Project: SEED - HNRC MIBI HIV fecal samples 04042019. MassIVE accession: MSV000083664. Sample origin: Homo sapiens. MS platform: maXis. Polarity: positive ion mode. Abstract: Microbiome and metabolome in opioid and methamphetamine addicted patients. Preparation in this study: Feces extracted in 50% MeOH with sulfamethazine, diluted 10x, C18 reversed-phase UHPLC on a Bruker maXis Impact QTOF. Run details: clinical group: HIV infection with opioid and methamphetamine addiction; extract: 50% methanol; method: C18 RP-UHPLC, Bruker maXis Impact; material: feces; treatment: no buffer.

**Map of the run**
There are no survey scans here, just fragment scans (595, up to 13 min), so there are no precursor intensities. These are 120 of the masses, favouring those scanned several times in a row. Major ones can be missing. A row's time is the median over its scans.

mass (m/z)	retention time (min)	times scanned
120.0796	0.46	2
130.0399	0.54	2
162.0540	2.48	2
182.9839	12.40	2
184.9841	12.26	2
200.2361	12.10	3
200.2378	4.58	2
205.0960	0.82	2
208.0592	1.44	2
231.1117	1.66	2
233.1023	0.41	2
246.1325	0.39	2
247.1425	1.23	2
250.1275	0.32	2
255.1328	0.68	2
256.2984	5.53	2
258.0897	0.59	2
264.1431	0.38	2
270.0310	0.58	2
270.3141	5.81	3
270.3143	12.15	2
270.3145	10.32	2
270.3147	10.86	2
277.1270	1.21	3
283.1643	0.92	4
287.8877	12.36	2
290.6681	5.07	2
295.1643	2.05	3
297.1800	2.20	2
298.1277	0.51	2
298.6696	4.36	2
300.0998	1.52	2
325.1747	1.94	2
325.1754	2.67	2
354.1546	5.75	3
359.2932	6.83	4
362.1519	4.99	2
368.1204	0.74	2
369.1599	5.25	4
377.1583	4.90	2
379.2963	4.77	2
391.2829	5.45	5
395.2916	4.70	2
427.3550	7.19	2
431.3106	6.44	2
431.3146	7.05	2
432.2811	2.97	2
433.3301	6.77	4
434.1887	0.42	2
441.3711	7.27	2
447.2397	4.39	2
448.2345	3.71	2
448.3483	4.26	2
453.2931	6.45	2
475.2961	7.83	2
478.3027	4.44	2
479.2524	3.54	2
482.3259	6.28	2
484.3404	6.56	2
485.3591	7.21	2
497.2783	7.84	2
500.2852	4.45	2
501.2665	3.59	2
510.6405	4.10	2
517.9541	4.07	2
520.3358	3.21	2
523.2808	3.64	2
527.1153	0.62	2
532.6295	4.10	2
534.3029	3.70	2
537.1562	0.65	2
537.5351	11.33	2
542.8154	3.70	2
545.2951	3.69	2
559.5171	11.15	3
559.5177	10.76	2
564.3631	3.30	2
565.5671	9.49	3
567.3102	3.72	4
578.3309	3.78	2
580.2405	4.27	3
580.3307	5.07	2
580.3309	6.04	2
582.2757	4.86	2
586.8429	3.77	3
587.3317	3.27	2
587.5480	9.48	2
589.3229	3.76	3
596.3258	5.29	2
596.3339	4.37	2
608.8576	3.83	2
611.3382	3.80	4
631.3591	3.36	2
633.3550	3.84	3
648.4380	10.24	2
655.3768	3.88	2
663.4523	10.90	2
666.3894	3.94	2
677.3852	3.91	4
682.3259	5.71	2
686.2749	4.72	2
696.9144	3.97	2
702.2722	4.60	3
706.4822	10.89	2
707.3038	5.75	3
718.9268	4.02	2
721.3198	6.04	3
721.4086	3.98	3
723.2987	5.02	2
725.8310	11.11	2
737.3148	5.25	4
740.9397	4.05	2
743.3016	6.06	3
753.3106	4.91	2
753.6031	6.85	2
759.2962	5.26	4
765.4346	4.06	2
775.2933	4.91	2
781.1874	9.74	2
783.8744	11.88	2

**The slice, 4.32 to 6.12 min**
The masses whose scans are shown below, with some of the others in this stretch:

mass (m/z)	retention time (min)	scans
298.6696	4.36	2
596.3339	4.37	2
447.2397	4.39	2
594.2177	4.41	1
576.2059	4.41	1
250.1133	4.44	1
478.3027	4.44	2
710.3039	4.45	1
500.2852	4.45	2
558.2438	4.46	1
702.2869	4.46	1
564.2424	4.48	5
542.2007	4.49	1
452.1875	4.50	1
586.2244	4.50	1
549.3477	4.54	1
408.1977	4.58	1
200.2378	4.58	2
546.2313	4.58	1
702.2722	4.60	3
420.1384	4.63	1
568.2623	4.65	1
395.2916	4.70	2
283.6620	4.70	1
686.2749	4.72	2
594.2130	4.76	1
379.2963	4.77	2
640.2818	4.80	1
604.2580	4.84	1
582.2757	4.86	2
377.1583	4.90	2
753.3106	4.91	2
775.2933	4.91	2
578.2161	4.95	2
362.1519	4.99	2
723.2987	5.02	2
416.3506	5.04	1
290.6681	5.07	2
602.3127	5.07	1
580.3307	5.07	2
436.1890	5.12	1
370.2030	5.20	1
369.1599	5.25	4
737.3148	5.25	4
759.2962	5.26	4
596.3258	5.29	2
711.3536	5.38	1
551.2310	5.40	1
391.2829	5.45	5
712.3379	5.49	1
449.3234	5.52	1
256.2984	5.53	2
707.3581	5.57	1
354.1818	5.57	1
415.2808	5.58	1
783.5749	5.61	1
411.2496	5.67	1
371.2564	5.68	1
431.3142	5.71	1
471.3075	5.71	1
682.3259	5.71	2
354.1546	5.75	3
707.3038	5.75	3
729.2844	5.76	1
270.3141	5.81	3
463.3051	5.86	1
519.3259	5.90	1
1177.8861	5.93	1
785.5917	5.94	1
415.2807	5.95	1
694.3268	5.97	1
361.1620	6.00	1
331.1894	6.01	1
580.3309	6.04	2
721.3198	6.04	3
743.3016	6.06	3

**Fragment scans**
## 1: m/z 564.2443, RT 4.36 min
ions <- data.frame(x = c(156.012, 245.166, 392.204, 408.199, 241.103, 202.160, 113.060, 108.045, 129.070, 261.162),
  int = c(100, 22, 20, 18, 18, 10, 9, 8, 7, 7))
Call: By mass alone: 108.045 C6H6NO+.

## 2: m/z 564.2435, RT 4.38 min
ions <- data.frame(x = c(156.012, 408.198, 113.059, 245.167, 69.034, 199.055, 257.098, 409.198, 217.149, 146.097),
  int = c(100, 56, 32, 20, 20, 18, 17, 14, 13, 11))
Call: By mass alone: 113.059 C6H9O2+, 69.034 C4H5O+.

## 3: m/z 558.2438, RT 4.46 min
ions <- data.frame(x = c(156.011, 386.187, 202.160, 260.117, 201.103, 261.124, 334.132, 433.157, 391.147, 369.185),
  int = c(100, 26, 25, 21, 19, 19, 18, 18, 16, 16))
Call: Unknown.

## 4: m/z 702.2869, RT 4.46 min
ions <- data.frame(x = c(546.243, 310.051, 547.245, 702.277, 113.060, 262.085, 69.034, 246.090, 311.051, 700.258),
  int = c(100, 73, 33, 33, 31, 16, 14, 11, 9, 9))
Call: By mass alone: 113.060 C6H9O2+.

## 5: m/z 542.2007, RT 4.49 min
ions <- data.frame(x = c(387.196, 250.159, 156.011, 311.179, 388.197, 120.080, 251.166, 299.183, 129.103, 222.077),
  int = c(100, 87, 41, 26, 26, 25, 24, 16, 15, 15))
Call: By mass alone: 120.080 C8H10N+. Commonly read as 120.080 (phenylalanine immonium), though other structures fit.

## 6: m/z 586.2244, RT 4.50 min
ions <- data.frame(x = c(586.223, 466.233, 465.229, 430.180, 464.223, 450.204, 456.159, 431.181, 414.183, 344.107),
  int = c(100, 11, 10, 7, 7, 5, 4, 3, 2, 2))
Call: Tentative formulas, best first: C34H36NO6S+ 0.12; C30H36NO11+ 0.08.

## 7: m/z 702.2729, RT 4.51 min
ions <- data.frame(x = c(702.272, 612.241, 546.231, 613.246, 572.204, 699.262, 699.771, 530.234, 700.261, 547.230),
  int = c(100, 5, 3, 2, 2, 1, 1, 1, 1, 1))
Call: Tentative formulas, best first: C35H44NO14+ 0.18.

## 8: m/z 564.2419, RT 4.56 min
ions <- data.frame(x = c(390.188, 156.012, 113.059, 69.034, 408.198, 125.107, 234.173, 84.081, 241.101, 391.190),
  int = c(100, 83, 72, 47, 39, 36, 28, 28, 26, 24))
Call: By mass alone: 125.107 C7H13N2+, 113.059 C6H9O2+, 84.081 C5H10N+, 69.034 C4H5O+. Commonly read as 84.081 (lysine or pipecolate immonium), though other structures fit.

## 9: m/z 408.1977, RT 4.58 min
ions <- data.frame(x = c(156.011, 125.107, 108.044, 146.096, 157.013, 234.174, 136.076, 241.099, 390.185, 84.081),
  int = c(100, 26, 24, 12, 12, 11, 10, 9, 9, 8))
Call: By mass alone: 146.096 C10H12N+, 136.076 C8H10NO+, 125.107 C7H13N2+, 108.044 C6H6NO+.

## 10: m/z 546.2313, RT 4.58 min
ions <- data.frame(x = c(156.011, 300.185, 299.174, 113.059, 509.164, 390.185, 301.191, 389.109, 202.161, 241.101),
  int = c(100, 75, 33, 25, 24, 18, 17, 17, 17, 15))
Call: By mass alone: 113.059 C6H9O2+.

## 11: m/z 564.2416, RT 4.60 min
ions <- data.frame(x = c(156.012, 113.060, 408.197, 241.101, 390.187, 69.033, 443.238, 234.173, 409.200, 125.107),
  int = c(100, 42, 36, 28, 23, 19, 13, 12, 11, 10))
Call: By mass alone: 125.107 C7H13N2+, 69.033 C4H5O+.

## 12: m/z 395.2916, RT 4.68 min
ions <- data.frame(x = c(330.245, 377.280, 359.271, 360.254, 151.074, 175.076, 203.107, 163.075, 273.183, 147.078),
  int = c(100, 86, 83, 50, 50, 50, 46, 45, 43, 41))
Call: Tentative composition C22H39N2O4+. A better scan would help confirm this.

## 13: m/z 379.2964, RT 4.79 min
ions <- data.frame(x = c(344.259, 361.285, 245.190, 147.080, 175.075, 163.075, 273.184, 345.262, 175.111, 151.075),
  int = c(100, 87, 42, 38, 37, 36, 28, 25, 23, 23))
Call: Tentative composition C22H39N2O3+. A better scan would help confirm this.

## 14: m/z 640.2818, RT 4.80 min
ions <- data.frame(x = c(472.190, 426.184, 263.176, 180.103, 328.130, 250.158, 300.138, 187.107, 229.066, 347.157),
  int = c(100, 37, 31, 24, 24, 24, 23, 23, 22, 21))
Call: Unassigned.

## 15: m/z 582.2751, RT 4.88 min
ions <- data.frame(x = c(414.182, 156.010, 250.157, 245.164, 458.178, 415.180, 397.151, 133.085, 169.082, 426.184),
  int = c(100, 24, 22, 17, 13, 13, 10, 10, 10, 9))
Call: [M+H]+ of C30H39N5O5S; best candidate, uncertain: CNC(=O)NC(C(=O)NC(Cc1ccccc1)CC(O)C(Cc1ccccc1)NC(=O)OCc1cncs1)C(C)C. A better scan would help confirm this. Confidence 0.57.
Annotated peaks: 156.010 C6H6NO2S+ | 245.164 C15H21N2O+ | 397.151 C17H25N4O5S+ (C13H15N lost) | 414.182 C22H28N3O3S+ (C8H12N2O2 lost) | 415.180 C26H27N2OS+ (C4H13N3O4 lost) | 426.184 C28H28NOS+
Candidates for C30H39N5O5S [M+H]+, with the chance of each: CNC(=O)NC(C(=O)NC(Cc1ccccc1)CC(O)C(Cc1ccccc1)NC(=O)OCc1cncs1)C(C)C 57% | not listed 43%

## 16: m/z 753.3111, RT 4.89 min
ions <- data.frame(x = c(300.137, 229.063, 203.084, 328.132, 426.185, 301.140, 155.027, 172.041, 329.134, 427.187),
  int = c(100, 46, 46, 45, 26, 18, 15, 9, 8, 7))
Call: [M+H]+ of C37H48N6O7S2; best candidate, uncertain: CC(C)C(NC(=O)N(C)Cc1csc(C(C)(O)CO)n1)C(=O)NC(Cc1ccccc1)CC(O)C(Cc1ccccc1)NC(=O)OCc1cncs1. Confidence 0.63. Likely class: Carboxylic acids and derivatives.
Annotated peaks: 155.027 C6H7N2OS+ | 172.041 C7H10NO2S+
Candidates for C37H48N6O7S2 [M+H]+, with the chance of each: CC(C)C(NC(=O)N(C)Cc1csc(C(C)(O)CO)n1)C(=O)NC(Cc1ccccc1)CC(O)C(Cc1ccccc1)NC(=O)OCc1cncs1 63% | CC(C)C(NC(=O)N(C)Cc1csc(C(C)(C)OO)n1)C(=O)NC(Cc1ccccc1)CC(O)C(Cc1ccccc1)NC(=O)OCc1cncs1 8% | not listed 29%

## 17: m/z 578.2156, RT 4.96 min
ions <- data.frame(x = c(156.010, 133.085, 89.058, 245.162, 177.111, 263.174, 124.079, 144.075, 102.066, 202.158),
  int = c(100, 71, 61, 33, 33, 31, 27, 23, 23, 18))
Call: By mass alone: 144.075 C5H10N3O2+, 89.058 C4H9O2+. Commonly read as 89.058 (polyethylene glycol unit), though other structures fit.

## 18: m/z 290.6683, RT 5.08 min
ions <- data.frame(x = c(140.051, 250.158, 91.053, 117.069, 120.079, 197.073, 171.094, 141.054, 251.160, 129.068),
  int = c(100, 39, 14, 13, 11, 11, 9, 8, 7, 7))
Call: Unknown.

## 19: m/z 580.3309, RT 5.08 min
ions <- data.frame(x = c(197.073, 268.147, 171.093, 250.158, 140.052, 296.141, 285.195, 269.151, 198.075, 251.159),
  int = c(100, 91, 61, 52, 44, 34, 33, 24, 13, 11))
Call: Tentatively CC(C)c1nc(CN(C)C(=O)NC(C(=O)NC(Cc2ccccc2)CC(O)C(N)Cc2ccccc2)C(C)C)cs1 or a related isomer (C32H45N5O3S, [M+H]+). Confidence 0.52.
Annotated peaks: 140.052 C7H10NS+ | 171.093 C8H15N2S+ | 197.073 C9H13N2OS+ | 250.158 C18H20N+
Candidates for C32H45N5O3S [M+H]+, with the chance of each: CC(C)c1nc(CN(C)C(=O)NC(C(=O)NC(Cc2ccccc2)CC(O)C(N)Cc2ccccc2)C(C)C)cs1 48% | not listed 52%

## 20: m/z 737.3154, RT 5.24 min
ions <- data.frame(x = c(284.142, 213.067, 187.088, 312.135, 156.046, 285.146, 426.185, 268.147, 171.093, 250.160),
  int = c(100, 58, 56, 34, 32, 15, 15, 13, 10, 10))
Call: [M+H]+ of C37H48N6O6S2; best candidate, uncertain: Hydroxy Ritonavir, CC(C)C(NC(=O)N(C)Cc1csc(C(C)(C)O)n1)C(=O)NC(Cc1ccccc1)CC(O)C(Cc1ccccc1)NC(=O)OCc1cncs1. Confidence 0.64.
Annotated peaks: 156.046 C7H10NOS+ | 171.093 C8H15N2S+ | 187.088 C8H15N2OS+ | 250.160 C15H24NS+
Candidates for C37H48N6O6S2 [M+H]+, with the chance of each: Hydroxy Ritonavir, CC(C)C(NC(=O)N(C)Cc1csc(C(C)(C)O)n1)C(=O)NC(Cc1ccccc1)CC(O)C(Cc1ccccc1)NC(=O)OCc1cncs1 64% | not listed 36%

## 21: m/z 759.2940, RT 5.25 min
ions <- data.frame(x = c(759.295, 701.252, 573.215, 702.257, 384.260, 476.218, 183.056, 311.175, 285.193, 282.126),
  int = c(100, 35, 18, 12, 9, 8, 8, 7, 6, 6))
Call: Appears at about the same time as scan 20, and together they fit one molecule, C37H48N6O6S2, as [M+H]+ there and [M+Na]+ here. So this ion is probably C37H48N6NaO6S2+.
Annotated peaks: 183.056 C8H11N2OS+ | 759.295 precursor

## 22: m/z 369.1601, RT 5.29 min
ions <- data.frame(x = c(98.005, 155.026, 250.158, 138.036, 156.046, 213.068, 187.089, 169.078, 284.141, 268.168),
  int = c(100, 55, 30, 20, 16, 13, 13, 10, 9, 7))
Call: Not annotated.

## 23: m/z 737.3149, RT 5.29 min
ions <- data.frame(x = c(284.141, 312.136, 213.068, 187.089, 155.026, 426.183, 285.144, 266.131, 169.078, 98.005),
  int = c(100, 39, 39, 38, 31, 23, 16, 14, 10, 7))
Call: [M+H]+ of C37H48N6O6S2; best candidate, uncertain: Hydroxy Ritonavir, CC(C)C(NC(=O)N(C)Cc1csc(C(C)(C)O)n1)C(=O)NC(Cc1ccccc1)CC(O)C(Cc1ccccc1)NC(=O)OCc1cncs1. Confidence 0.67. Likely class: Carboxylic acids and derivatives.
Annotated peaks: 98.005 C4H4NS+ | 155.026 C6H7N2OS+ | 169.078 C8H13N2S+ | 187.089 C8H15N2OS+
Candidates for C37H48N6O6S2 [M+H]+, with the chance of each: Hydroxy Ritonavir, CC(C)C(NC(=O)N(C)Cc1csc(C(C)(C)O)n1)C(=O)NC(Cc1ccccc1)CC(O)C(Cc1ccccc1)NC(=O)OCc1cncs1 67% | not listed 33%

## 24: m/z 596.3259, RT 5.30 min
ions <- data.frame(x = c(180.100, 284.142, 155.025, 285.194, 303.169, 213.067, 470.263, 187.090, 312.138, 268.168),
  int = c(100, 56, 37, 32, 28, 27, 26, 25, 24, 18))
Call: [M+H]+ of C32H45N5O4S; best candidate, uncertain: CC(C)C(NC(=O)N(C)Cc1csc(C(C)(C)O)n1)C(=O)NC(Cc1ccccc1)CC(O)C(N)Cc1ccccc1. Confidence 0.67.
Annotated peaks: 180.100 C10H14NO2+ | 285.194 C18H25N2O+ | 303.169 C17H23N2O3+
Candidates for C32H45N5O4S [M+H]+, with the chance of each: CC(C)C(NC(=O)N(C)Cc1csc(C(C)(C)O)n1)C(=O)NC(Cc1ccccc1)CC(O)C(N)Cc1ccccc1 67% | not listed 33%

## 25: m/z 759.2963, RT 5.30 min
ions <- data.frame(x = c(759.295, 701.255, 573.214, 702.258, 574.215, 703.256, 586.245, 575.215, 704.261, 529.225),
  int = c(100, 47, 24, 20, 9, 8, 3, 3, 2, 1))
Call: Elutes with scan 20, and together they fit one molecule, C37H48N6O6S2, as [M+H]+ there and [M+Na]+ here. So this ion is probably C37H48N6NaO6S2+.

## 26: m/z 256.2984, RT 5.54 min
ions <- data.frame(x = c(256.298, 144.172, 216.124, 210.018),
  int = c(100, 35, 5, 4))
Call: Ion formula C17H38N+; adduct and structure open. A better scan would help confirm this.

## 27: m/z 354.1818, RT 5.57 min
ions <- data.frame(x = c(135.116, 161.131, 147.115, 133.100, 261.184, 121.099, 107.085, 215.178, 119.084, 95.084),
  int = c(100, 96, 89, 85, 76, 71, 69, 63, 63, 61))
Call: Tentative formulas, best first: C18H29NO4P+ 0.13. By mass alone: 161.131 C12H17+, 147.115 C11H15+, 135.116 C10H15+, 133.100 C10H13+, 119.084 C9H11+, 107.085 C8H11+, 95.084 C7H11+.

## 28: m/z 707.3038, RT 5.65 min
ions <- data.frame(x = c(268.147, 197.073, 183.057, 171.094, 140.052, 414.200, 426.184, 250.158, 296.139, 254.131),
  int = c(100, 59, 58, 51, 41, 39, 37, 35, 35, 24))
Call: Ion C36H47N6O5S2+, likely [M+H]+ of C36H46N6O5S2; structure open. Confidence 0.99. Likely class: Carboxylic acids and derivatives.
Annotated peaks: 140.052 C7H10NS+ | 171.094 C8H15N2S+ | 183.057 C8H11N2OS+ | 197.073 C9H13N2OS+ | 254.131 C12H20N3OS+
Candidates for C36H46N6O5S2 [M+H]+, with the chance of each: CC(C)c1nc(CNC(=O)NC(C(=O)NC(Cc2ccccc2)CC(O)C(Cc2ccccc2)NC(=O)OCc2cncs2)C(C)C)cs1 26% | CC(C)c1nc(CN(C)C(=O)NC(C(=O)NC(Cc2ccccc2)CC(O)C(Cc2ccccc2)NC(=O)Oc2cncs2)C(C)C)cs1 (in silico) 4% | CC(C)c1nc(CNC(=O)NC(C(=O)NC(Cc2ccccc2)C(O)CC(Cc2ccccc2)NC(=O)OCc2cncs2)C(C)C)cs1 (in silico) 3% | not listed 67%

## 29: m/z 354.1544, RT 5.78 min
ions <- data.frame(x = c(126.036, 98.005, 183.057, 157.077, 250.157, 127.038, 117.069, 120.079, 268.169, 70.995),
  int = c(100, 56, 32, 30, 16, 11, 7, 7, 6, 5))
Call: Tentative composition C17H24NO7+. The call may need more than this one scan. Some main peaks are unassigned, so the spectrum may be mixed.

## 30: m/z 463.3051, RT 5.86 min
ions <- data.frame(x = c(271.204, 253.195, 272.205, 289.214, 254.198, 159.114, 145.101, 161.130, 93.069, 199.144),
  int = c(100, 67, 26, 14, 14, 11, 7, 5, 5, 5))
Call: Ion formula C27H43O6+; adduct and structure open. A better scan would help confirm this.

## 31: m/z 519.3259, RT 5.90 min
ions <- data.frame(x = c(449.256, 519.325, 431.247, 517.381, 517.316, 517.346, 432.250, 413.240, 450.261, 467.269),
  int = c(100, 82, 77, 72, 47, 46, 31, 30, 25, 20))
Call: Tentative composition C30H47O7+. A better scan would help confirm this.

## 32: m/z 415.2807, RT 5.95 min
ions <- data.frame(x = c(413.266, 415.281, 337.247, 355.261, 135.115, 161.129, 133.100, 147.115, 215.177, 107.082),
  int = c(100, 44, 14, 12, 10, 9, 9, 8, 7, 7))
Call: Ion formula C24H40NaO4+; adduct and structure open.

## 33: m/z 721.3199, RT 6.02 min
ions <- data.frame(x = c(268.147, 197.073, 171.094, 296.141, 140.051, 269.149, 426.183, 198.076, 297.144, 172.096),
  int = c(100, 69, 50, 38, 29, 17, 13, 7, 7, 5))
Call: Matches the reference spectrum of Ritonavir. Formula C37H48N6O5S2, ion [M+H]+, structure C(c1ccccc1)C(CC(O)C(Cc1ccccc1)NC(=O)OCc1cncs1)NC(=O)C(NC(=O)N(C)Cc1csc(C(C)C)n1)C(C)C.
Annotated peaks: 140.051 C7H10NS+ (*Cc1csc(C(C)C)n1) | 171.094 C8H15N2S+ (*N(C)Cc1csc(C(C)C)n1) | 197.073 C9H13N2OS+ (*C(=O)N(C)Cc1csc(C(C)C)n1) | 268.147 C13H22N3OS+ (*C(NC(=O)N(C)Cc1csc(C(C)C)n1)C(C)C)

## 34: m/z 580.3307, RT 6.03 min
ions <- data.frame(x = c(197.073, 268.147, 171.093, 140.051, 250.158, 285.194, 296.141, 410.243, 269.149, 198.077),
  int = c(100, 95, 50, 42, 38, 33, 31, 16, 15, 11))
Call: Tentatively CC(C)c1nc(CN(C)C(=O)NC(C(=O)NC(Cc2ccccc2)CC(O)C(N)Cc2ccccc2)C(C)C)cs1 or a related isomer (C32H45N5O3S, [M+H]+). Confidence 0.52.
Annotated peaks: 140.051 C7H10NS+ | 171.093 C8H15N2S+ | 197.073 C9H13N2OS+ | 285.194 C18H25N2O+
Candidates for C32H45N5O3S [M+H]+, with the chance of each: CC(C)c1nc(CN(C)C(=O)NC(C(=O)NC(Cc2ccccc2)CC(O)C(N)Cc2ccccc2)C(C)C)cs1 46% | not listed 54%

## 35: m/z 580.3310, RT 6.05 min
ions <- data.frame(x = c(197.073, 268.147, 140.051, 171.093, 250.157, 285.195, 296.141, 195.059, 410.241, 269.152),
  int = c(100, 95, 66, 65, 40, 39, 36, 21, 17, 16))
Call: Tentatively CC(C)c1nc(CN(C)C(=O)NC(C(=O)NC(Cc2ccccc2)CC(O)C(N)Cc2ccccc2)C(C)C)cs1 or a related isomer (C32H45N5O3S, [M+H]+). Confidence 0.52.
Annotated peaks: 140.051 C7H10NS+ | 171.093 C8H15N2S+ | 197.073 C9H13N2OS+ | 268.147 C13H22N3OS+ | 285.195 C18H25N2O+
Candidates for C32H45N5O3S [M+H]+, with the chance of each: CC(C)c1nc(CN(C)C(=O)NC(C(=O)NC(Cc2ccccc2)CC(O)C(N)Cc2ccccc2)C(C)C)cs1 46% | not listed 54%

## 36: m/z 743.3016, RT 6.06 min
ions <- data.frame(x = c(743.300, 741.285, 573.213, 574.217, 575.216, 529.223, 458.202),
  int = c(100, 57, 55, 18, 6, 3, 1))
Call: Appears at about the same time as scan 33, and the two masses fit one molecule, C37H48N6O5S2, as [M+H]+ there and [M+Na]+ here. Likely Ritonavir, CC(C)c1nc(CN(C)C(=O)NC(C(=O)NC(Cc2ccccc2)CC(O)C(Cc2ccccc2)NC(=O)OCc2cncs2)C(C)C)cs1 (C37H48N6O5S2, [M+Na]+). Confidence 0.76.
Candidates for C37H48N6O5S2 [M+Na]+, with the chance of each: Ritonavir, CC(C)c1nc(CN(C)C(=O)NC(C(=O)NC(Cc2ccccc2)CC(O)C(Cc2ccccc2)NC(=O)OCc2cncs2)C(C)C)cs1 76% | CC(C)c1nc(CN(C)C(=O)NC(C(=O)NC(Cc2ccccc2)C(O)CC(Cc2ccccc2)NC(=O)OCc2cncs2)C(C)C)cs1 9% | not listed 15%

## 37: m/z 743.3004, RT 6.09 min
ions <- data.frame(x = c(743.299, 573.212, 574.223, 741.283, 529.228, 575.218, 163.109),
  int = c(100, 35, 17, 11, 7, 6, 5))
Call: Comes out with scan 33, and together they fit one molecule, C37H48N6O5S2, as [M+H]+ there and [M+Na]+ here. Likely Ritonavir, CC(C)c1nc(CN(C)C(=O)NC(C(=O)NC(Cc2ccccc2)CC(O)C(Cc2ccccc2)NC(=O)OCc2cncs2)C(C)C)cs1 (C37H48N6O5S2, [M+Na]+). Confidence 0.70.
Candidates for C37H48N6O5S2 [M+Na]+, with the chance of each: Ritonavir, CC(C)c1nc(CN(C)C(=O)NC(C(=O)NC(Cc2ccccc2)CC(O)C(Cc2ccccc2)NC(=O)OCc2cncs2)C(C)C)cs1 70% | CC(C)c1nc(CN(C)C(=O)NC(C(=O)NC(Cc2ccccc2)C(O)CC(Cc2ccccc2)NC(=O)OCc2cncs2)C(C)C)cs1 9% | not listed 21%

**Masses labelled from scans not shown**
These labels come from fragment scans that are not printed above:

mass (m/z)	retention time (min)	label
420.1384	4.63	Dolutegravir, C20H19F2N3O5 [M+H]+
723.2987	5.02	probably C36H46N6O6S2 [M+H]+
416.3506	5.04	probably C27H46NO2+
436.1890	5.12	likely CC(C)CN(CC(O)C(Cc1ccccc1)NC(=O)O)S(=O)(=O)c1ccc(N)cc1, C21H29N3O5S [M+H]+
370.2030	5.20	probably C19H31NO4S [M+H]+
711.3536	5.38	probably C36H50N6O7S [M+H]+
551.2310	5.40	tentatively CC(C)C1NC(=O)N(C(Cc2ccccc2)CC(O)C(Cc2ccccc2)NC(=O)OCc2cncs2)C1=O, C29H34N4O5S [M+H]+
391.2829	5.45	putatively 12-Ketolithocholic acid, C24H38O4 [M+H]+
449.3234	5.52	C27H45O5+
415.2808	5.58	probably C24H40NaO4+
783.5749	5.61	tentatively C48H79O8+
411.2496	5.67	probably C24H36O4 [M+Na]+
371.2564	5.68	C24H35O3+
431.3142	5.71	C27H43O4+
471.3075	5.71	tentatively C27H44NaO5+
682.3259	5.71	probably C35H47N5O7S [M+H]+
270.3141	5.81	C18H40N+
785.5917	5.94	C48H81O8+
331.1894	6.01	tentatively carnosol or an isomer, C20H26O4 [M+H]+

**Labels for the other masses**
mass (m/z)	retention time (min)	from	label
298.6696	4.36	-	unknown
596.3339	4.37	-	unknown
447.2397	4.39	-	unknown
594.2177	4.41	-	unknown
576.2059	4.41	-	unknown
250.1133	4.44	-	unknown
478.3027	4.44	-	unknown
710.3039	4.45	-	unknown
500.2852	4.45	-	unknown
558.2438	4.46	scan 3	unknown
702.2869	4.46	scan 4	unknown
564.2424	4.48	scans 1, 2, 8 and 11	unknown
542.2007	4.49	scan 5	unknown
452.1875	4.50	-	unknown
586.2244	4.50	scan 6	unknown
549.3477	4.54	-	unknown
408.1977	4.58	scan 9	unknown
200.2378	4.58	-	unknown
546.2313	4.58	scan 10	unknown
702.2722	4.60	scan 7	unknown
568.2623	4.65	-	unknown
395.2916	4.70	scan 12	tentatively C22H39N2O4+
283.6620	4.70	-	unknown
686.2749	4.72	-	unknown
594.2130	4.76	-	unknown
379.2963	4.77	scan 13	tentatively C22H39N2O3+
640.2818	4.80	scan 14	unknown
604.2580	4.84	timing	probably [M+Na]+ of the molecule that gives 582.2757 (C30H39N5O5S)
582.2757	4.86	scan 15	tentatively CNC(=O)NC(C(=O)NC(Cc1ccccc1)CC(O)C(Cc1ccccc1)NC(=O)OCc1cncs1)C(C)C, C30H39N5O5S [M+H]+
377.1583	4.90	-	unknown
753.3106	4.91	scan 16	tentatively CC(C)C(NC(=O)N(C)Cc1csc(C(C)(O)CO)n1)C(=O)NC(Cc1ccccc1)CC(O)C(Cc1ccccc1)NC(=O)OCc1cncs1, C37H48N6O7S2 [M+H]+
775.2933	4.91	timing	probably [M+Na]+ of the molecule that gives 753.3106 (C37H48N6O7S2)
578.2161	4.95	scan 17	unknown
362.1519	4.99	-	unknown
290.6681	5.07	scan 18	unknown
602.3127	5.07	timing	probably [M+Na]+ of the molecule that gives 580.3307 (C32H45N5O3S)
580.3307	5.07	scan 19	tentatively CC(C)c1nc(CN(C)C(=O)NC(C(=O)NC(Cc2ccccc2)CC(O)C(N)Cc2ccccc2)C(C)C)cs1 or an isomer, C32H45N5O3S [M+H]+
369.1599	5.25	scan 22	unknown
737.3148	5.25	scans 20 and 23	tentatively Hydroxy Ritonavir, C37H48N6O6S2 [M+H]+
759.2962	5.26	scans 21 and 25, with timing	probably [M+Na]+ of the molecule that gives 737.3148 (tentatively Hydroxy Ritonavir)
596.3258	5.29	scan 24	tentatively CC(C)C(NC(=O)N(C)Cc1csc(C(C)(C)O)n1)C(=O)NC(Cc1ccccc1)CC(O)C(N)Cc1ccccc1, C32H45N5O4S [M+H]+
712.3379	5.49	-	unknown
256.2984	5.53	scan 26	probably C17H38N+
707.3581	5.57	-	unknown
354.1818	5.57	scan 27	unknown
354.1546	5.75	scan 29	tentatively C17H24NO7+ (the spectrum may be mixed)
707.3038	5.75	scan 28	probably C36H46N6O5S2 [M+H]+
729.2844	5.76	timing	probably [M+Na]+ of the molecule that gives 707.3038 (C36H46N6O5S2)
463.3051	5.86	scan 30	probably C27H43O6+
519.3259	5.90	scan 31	tentatively C30H47O7+
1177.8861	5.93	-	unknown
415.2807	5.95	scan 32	probably C24H40NaO4+
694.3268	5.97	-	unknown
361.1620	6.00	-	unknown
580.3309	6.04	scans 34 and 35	tentatively CC(C)c1nc(CN(C)C(=O)NC(C(=O)NC(Cc2ccccc2)CC(O)C(N)Cc2ccccc2)C(C)C)cs1 or an isomer, C32H45N5O3S [M+H]+
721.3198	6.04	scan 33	putatively Ritonavir, C37H48N6O5S2 [M+H]+
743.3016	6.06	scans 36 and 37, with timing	probably [M+Na]+ of the molecule that gives 721.3198 (putatively Ritonavir)

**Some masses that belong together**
- At 4.86 min, 2 masses probably come from one molecule, tentatively CNC(=O)NC(C(=O)NC(Cc1ccccc1)CC(O)C(Cc1ccccc1)NC(=O)OCc1cncs1)C(C)C (C30H39N5O5S): 582.2757 [M+H]+ and 604.2580 [M+Na]+.
- At 4.91 min, 2 masses probably come from one molecule, tentatively CC(C)C(NC(=O)N(C)Cc1csc(C(C)(O)CO)n1)C(=O)NC(Cc1ccccc1)CC(O)C(Cc1ccccc1)NC(=O)OCc1cncs1 (C37H48N6O7S2): 753.3106 [M+H]+ and 775.2933 [M+Na]+.
- At 5.07 min, 2 masses probably come from one molecule, tentatively CC(C)c1nc(CN(C)C(=O)NC(C(=O)NC(Cc2ccccc2)CC(O)C(N)Cc2ccccc2)C(C)C)cs1 or an isomer (C32H45N5O3S): 580.3307 [M+H]+ and 602.3127 [M+Na]+.
- At 5.25 min, 2 masses probably come from one molecule, tentatively Hydroxy Ritonavir (C37H48N6O6S2): 737.3148 [M+H]+ and 759.2962 [M+Na]+.
- At 5.75 min, 2 masses probably come from one molecule, C36H46N6O5S2: 707.3038 [M+H]+ and 729.2844 [M+Na]+.
- At 6.04 min, 2 masses probably come from one molecule, putatively Ritonavir (C37H48N6O5S2): 721.3198 [M+H]+ and 743.3016 [M+Na]+.